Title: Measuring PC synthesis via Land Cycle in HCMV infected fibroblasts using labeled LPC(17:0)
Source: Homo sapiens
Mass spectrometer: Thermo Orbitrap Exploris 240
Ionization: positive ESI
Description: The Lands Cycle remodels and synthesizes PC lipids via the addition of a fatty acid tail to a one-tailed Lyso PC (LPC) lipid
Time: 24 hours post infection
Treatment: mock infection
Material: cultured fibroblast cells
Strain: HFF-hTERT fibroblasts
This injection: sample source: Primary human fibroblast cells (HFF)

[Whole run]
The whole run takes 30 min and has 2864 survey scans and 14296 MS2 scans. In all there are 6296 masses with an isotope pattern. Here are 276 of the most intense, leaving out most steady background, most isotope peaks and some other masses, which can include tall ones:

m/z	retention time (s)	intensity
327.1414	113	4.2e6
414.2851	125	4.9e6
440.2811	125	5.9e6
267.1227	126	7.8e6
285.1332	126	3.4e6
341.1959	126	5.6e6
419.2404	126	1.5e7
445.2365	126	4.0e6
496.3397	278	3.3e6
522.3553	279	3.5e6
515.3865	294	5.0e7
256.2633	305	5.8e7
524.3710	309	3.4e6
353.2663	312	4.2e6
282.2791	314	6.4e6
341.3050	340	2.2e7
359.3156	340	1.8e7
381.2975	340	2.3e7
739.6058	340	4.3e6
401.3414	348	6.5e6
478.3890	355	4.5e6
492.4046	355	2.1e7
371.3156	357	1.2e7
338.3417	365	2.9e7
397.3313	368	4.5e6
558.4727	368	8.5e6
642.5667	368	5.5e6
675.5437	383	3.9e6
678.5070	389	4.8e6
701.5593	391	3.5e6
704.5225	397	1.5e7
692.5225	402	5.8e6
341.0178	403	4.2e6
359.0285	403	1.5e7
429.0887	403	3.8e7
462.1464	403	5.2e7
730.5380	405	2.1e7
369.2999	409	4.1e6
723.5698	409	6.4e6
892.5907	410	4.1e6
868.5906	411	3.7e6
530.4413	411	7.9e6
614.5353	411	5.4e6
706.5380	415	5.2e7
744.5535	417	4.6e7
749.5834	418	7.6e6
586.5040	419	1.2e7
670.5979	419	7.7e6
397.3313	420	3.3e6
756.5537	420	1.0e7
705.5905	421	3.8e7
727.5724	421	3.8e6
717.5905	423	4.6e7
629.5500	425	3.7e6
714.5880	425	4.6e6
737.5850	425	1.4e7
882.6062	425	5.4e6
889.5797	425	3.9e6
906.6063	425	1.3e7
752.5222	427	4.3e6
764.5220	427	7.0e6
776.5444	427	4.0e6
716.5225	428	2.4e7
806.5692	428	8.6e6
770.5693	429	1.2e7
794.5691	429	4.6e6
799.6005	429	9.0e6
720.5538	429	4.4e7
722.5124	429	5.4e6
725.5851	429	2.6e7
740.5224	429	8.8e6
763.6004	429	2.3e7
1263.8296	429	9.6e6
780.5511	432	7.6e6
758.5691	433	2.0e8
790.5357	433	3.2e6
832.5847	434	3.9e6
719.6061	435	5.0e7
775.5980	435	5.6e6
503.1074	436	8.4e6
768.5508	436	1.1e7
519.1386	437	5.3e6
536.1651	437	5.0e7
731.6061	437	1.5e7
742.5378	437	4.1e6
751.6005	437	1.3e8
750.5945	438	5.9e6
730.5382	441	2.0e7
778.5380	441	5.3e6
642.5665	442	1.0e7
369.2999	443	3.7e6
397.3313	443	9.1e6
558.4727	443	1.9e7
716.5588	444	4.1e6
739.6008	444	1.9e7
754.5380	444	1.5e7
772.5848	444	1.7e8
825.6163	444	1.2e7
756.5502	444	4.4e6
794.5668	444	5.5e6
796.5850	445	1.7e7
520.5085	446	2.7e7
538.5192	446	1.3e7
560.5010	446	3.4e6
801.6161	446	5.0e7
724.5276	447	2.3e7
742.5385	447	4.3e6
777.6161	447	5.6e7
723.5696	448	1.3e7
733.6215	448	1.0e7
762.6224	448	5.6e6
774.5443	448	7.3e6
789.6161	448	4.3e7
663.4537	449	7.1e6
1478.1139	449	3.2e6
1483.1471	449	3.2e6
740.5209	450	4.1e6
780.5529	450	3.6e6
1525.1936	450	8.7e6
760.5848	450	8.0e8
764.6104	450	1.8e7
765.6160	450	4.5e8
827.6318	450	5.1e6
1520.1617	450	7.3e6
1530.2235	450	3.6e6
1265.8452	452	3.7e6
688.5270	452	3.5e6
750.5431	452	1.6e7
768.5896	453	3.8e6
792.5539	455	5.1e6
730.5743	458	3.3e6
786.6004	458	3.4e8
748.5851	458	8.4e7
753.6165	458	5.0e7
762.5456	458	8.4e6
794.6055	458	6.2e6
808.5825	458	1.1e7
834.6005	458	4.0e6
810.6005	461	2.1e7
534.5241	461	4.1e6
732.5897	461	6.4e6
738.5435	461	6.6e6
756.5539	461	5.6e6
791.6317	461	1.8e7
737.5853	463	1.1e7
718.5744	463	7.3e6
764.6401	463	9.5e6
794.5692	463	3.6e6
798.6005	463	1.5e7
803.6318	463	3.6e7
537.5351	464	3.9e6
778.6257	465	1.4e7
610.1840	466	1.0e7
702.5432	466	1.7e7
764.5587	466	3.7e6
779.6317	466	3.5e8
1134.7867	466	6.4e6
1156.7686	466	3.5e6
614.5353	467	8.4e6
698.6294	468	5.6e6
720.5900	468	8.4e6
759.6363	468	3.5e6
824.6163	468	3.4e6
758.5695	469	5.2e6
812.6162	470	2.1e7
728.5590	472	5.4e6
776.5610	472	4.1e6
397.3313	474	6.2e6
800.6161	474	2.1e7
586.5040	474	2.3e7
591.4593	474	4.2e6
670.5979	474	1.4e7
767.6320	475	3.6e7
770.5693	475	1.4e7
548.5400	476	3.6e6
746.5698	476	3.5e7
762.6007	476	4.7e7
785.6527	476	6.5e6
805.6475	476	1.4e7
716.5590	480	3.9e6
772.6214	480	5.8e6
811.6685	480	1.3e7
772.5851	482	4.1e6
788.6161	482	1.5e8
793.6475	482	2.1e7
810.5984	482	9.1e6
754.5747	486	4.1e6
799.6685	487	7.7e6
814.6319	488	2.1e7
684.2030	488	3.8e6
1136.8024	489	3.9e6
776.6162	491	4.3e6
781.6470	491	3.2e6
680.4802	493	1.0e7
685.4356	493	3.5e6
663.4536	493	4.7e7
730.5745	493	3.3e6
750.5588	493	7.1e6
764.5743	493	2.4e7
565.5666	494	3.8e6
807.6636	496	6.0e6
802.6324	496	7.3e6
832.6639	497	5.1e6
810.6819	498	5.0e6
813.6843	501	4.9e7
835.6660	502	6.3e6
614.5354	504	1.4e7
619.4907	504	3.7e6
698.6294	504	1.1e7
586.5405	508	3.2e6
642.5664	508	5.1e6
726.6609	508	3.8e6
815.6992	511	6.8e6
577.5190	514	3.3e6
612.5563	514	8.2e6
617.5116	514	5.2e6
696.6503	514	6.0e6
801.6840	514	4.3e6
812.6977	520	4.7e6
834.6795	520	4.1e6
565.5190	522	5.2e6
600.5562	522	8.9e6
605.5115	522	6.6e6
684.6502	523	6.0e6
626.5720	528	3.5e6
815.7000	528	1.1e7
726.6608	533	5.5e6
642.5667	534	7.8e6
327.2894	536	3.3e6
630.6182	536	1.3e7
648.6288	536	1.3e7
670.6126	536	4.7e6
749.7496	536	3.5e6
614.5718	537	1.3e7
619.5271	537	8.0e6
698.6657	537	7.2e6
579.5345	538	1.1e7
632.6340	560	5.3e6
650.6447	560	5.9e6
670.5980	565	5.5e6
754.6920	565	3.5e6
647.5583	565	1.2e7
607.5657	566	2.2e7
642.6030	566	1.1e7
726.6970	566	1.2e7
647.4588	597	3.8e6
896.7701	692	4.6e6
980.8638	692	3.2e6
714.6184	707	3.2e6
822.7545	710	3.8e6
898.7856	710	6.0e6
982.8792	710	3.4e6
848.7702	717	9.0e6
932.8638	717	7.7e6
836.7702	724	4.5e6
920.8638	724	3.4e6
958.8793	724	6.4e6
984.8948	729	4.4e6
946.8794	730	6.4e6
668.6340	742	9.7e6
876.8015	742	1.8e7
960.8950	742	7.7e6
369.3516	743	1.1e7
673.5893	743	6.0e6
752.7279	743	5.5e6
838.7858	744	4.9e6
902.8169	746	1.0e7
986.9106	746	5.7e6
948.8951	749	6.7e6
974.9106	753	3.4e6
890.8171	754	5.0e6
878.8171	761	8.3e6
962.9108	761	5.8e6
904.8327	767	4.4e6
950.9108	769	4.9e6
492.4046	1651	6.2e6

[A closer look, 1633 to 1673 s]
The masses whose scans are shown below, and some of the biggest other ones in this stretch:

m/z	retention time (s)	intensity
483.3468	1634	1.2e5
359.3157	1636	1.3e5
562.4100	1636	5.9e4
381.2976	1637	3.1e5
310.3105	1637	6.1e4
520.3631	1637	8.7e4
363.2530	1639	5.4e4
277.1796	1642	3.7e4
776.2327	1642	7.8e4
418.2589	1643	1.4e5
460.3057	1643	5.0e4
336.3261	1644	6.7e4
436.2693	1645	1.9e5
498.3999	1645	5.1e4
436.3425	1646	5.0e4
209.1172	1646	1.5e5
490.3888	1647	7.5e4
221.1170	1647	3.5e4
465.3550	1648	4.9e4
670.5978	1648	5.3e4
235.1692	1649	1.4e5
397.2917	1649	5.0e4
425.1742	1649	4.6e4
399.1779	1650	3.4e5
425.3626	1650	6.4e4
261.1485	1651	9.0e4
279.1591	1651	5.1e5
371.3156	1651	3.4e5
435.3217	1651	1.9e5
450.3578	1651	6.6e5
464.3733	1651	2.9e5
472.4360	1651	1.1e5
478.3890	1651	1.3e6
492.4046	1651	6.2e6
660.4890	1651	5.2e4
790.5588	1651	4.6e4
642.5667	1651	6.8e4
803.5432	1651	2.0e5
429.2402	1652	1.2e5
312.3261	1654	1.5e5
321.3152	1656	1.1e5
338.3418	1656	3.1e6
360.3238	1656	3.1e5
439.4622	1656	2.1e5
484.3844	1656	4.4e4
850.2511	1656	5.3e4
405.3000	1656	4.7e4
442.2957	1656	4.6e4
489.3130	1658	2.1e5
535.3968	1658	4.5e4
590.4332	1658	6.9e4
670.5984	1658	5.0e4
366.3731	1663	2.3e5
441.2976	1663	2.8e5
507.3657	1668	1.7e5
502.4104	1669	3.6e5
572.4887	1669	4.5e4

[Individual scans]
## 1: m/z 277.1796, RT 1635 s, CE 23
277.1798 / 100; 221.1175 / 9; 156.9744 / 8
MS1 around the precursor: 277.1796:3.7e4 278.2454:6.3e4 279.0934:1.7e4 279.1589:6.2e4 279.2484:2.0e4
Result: Tentative composition C17H25O3+. A better scan would help confirm this.
Peak assignments:
221.1175 C13H17O3+ (C4H8 lost)
277.1798 C17H25O3+ (precursor)

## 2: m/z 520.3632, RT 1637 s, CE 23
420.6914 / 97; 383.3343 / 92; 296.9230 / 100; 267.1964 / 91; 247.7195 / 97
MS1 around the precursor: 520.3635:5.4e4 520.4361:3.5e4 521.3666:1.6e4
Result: Tentative composition C30H50NO6+. Some main peaks are unassigned, so the spectrum may be mixed.

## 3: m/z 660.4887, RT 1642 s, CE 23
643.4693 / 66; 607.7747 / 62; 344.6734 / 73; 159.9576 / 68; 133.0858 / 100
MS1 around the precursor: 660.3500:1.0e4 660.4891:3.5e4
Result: Tentative composition C32H70NO12+. A better scan would help confirm this. Some main peaks are unassigned, so the spectrum may be mixed.

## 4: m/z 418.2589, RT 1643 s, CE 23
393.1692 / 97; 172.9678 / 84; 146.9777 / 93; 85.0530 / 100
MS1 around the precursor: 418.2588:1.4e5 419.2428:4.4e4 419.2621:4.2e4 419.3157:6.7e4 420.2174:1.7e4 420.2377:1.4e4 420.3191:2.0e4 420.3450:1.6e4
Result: Tentative composition C24H36NO5+. A better scan would help confirm this. Some main peaks are unassigned, so the spectrum may be mixed.

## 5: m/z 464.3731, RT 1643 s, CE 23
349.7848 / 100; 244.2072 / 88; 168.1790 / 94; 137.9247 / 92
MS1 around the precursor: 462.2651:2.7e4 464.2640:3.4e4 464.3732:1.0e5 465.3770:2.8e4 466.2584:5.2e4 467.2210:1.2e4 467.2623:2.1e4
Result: Tentative composition C28H50NO4+. Some main peaks are unassigned, so the spectrum may be mixed.

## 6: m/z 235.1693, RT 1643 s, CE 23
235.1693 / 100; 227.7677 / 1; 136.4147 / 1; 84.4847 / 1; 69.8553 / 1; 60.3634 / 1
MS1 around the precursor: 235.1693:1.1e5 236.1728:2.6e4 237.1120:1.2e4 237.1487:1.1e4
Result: Tentative composition C15H23O2+. A better scan would help confirm this.

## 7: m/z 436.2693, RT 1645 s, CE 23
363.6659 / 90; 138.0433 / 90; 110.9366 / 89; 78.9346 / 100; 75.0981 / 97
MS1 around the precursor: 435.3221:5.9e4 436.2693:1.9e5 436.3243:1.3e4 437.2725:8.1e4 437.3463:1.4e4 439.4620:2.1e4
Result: Tentative composition C24H38NO6+. A better scan would help confirm this. Some main peaks are unassigned, so the spectrum may be mixed.

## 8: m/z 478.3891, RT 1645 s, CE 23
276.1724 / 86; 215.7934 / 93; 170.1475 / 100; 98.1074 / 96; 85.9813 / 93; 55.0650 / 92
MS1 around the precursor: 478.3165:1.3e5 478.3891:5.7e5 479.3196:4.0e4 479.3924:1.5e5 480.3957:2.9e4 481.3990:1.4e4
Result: Tentative composition C29H52NO4+. A better scan would help confirm this. Some main peaks are unassigned, so the spectrum may be mixed.

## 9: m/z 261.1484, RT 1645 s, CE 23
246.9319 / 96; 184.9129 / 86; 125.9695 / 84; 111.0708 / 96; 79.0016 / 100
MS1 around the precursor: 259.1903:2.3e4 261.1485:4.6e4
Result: Tentative composition C16H21O3+. This ion alone may not settle the call.

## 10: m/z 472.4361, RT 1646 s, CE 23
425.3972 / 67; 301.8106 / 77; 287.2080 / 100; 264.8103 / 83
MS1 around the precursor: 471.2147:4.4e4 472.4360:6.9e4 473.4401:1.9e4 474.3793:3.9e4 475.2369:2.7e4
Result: Tentative composition C28H58NO4+.

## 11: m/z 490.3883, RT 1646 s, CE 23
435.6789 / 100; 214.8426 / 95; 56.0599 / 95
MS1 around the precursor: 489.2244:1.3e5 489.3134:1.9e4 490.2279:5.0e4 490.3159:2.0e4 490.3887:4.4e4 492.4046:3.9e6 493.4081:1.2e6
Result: Tentative composition C30H52NO4+. A better scan would help confirm this. The spectrum may be mixed.

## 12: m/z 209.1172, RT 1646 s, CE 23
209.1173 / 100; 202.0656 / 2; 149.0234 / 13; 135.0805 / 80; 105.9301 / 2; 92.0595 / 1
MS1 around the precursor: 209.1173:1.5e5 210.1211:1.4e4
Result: Ion C12H17O3+, likely [M+H]+ of C12H16O3; structure open.
Peak assignments:
135.0805 C9H11O+ (C3H6O2 lost)
209.1173 C12H17O3+ (precursor)

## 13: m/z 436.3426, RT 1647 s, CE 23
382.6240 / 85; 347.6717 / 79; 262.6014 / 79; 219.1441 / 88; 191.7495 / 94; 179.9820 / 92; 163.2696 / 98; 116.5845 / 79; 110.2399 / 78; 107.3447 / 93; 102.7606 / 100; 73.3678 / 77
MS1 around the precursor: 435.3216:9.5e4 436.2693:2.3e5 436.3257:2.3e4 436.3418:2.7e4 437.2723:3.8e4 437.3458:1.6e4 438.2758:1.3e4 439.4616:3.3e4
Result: Tentative composition C26H46NO4+. This ion alone may not settle the call. Some main peaks are unassigned, so the spectrum may be mixed. The spectrum may be mixed.

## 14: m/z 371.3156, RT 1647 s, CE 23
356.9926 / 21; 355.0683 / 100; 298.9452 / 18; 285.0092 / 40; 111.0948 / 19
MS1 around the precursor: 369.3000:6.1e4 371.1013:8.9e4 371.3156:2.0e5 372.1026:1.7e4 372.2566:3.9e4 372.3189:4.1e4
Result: Likely siloxane background ion. A better scan would help confirm this.

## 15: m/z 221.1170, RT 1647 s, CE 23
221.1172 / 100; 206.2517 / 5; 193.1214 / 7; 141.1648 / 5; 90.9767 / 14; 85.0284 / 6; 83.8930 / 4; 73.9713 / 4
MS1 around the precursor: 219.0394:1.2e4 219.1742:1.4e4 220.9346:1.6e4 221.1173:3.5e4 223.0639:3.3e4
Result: Tentative composition C13H17O3+. May be an in-source fragment.

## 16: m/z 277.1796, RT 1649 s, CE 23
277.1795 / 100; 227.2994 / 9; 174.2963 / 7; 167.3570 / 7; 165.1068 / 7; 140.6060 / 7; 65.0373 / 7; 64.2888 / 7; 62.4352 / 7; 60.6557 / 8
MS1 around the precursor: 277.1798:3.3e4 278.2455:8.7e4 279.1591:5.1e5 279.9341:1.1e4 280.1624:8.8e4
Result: Tentative composition C17H25O3+. A better scan would help confirm this.

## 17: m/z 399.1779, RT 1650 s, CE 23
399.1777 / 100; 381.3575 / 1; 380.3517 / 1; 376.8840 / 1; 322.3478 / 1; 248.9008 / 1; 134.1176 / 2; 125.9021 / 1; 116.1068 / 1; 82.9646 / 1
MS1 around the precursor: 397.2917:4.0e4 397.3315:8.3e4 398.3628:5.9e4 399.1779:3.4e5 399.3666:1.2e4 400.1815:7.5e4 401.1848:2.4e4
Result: Tentative composition C21H28NaO6+. This ion alone may not settle the call.

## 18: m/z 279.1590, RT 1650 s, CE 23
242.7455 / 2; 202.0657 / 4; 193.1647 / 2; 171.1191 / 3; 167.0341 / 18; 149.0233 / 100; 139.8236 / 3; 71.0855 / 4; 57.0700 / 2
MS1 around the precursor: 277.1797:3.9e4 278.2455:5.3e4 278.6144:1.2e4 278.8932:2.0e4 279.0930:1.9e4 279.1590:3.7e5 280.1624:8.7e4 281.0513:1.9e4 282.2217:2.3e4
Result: Tentatively MEHP, CCCCC(CC)COC(=O)c1ccccc1C(=O)O or a related isomer (C16H22O4, [M+H]+).
Peak assignments:
149.0233 C8H5O3+
167.0341 C8H7O4+
Ranked candidates for C16H22O4 [M+H]+:
MEHP, CCCCC(CC)COC(=O)c1ccccc1C(=O)O (33%)
Octyl hydrogen phthalate, CCCCCCCCOC(=O)c1ccccc1C(=O)O (4%)
other (63%)

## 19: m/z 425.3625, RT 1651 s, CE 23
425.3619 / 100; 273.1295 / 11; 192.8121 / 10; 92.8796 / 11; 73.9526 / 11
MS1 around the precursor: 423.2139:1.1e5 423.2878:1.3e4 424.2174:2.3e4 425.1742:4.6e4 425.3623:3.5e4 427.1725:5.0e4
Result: Tentative composition C26H49O4+. The spectrum may be mixed.

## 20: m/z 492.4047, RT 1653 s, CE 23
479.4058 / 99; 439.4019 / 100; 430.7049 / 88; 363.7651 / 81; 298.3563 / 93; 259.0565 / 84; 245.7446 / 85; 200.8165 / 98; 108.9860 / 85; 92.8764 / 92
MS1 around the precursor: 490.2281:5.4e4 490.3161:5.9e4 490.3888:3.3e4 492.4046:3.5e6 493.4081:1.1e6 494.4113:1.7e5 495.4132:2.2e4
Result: Tentative composition C30H54NO4+. A better scan would help confirm this. Some main peaks are unassigned, so the spectrum may be mixed.

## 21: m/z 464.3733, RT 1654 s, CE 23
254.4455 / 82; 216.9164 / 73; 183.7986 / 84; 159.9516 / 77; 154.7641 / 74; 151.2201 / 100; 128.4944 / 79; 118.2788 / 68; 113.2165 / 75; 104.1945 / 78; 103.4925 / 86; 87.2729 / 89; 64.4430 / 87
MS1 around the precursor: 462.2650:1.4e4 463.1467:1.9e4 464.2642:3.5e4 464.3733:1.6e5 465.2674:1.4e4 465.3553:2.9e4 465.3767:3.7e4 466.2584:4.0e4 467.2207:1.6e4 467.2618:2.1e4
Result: Tentative composition C28H50NO4+. Some main peaks are unassigned, so the spectrum may be mixed.

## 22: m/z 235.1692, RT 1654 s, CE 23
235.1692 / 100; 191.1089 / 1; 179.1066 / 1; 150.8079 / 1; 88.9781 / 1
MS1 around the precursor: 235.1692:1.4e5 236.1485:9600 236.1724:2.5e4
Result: Tentative composition C15H23O2+.

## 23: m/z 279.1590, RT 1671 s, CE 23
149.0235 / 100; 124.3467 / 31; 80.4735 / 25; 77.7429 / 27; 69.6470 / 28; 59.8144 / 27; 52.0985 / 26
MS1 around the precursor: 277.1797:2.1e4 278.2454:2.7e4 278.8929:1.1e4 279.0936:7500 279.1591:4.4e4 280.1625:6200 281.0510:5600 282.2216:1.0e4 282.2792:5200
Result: Composition C16H23O4+; not identified further. A better scan would help confirm this.

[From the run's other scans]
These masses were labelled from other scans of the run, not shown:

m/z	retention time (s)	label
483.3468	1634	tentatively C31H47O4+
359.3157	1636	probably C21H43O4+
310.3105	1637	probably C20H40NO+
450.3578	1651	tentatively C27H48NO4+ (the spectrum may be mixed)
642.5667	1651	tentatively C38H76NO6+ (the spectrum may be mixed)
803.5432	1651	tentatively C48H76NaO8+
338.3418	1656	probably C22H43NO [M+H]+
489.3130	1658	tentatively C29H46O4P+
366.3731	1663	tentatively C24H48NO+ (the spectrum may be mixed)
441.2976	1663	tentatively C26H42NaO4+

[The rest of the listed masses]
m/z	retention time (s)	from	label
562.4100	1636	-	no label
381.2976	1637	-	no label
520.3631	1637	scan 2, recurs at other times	tentatively C30H50NO6+ (the spectrum may be mixed) (perhaps background, or a peak's tail)
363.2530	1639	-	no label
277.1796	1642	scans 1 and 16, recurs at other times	tentatively C17H25O3+ (perhaps background, or a peak's tail)
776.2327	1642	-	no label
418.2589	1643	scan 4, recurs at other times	tentatively C24H36NO5+ (the spectrum may be mixed) (perhaps background, or a peak's tail)
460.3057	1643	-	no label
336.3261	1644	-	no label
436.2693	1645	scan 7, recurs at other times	tentatively C24H38NO6+ (the spectrum may be mixed) (perhaps background, or a peak's tail)
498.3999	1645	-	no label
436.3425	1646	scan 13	tentatively C26H46NO4+ (the spectrum may be mixed)
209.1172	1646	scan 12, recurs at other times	probably C12H16O3 [M+H]+ (perhaps background, or a peak's tail)
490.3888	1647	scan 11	tentatively C30H52NO4+ (the spectrum may be mixed)
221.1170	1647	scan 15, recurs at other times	tentatively C13H17O3+ (perhaps background, or a peak's tail)
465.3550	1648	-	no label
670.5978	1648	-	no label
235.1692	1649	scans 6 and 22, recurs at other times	tentatively C15H23O2+ (perhaps background, or a peak's tail)
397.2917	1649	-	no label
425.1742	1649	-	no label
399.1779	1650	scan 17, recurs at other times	tentatively C21H28NaO6+ (perhaps background, or a peak's tail)
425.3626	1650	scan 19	tentatively C26H49O4+ (the spectrum may be mixed)
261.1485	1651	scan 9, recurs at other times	tentatively C16H21O3+ (perhaps background, or a peak's tail)
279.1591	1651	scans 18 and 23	tentatively MEHP or an isomer, C16H22O4 [M+H]+, usually a lab contaminant
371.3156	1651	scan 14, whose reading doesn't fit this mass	no label
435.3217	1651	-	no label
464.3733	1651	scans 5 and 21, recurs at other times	tentatively C28H50NO4+ (the spectrum may be mixed) (perhaps background, or a peak's tail)
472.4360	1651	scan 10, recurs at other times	tentatively C28H58NO4+ (perhaps background, or a peak's tail)
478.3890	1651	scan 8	tentatively C29H52NO4+ (the spectrum may be mixed)
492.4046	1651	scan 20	tentatively C30H54NO4+ (the spectrum may be mixed)
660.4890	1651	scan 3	tentatively C32H70NO12+ (the spectrum may be mixed)
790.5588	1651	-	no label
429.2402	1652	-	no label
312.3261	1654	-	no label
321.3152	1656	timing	probably [M+H-NH3]+ of the molecule that gives 338.3418 (C22H43NO)
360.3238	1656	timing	probably [M+Na]+ of the molecule that gives 338.3418 (C22H43NO)
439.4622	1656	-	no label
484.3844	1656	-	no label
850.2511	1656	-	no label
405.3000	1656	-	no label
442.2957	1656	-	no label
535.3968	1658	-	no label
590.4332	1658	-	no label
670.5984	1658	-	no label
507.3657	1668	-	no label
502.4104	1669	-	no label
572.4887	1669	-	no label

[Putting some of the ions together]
- At 1656 s, 3 masses probably come from one molecule, C22H43NO: 338.3418 [M+H]+, 360.3238 [M+Na]+ and 321.3152 [M+H-NH3]+.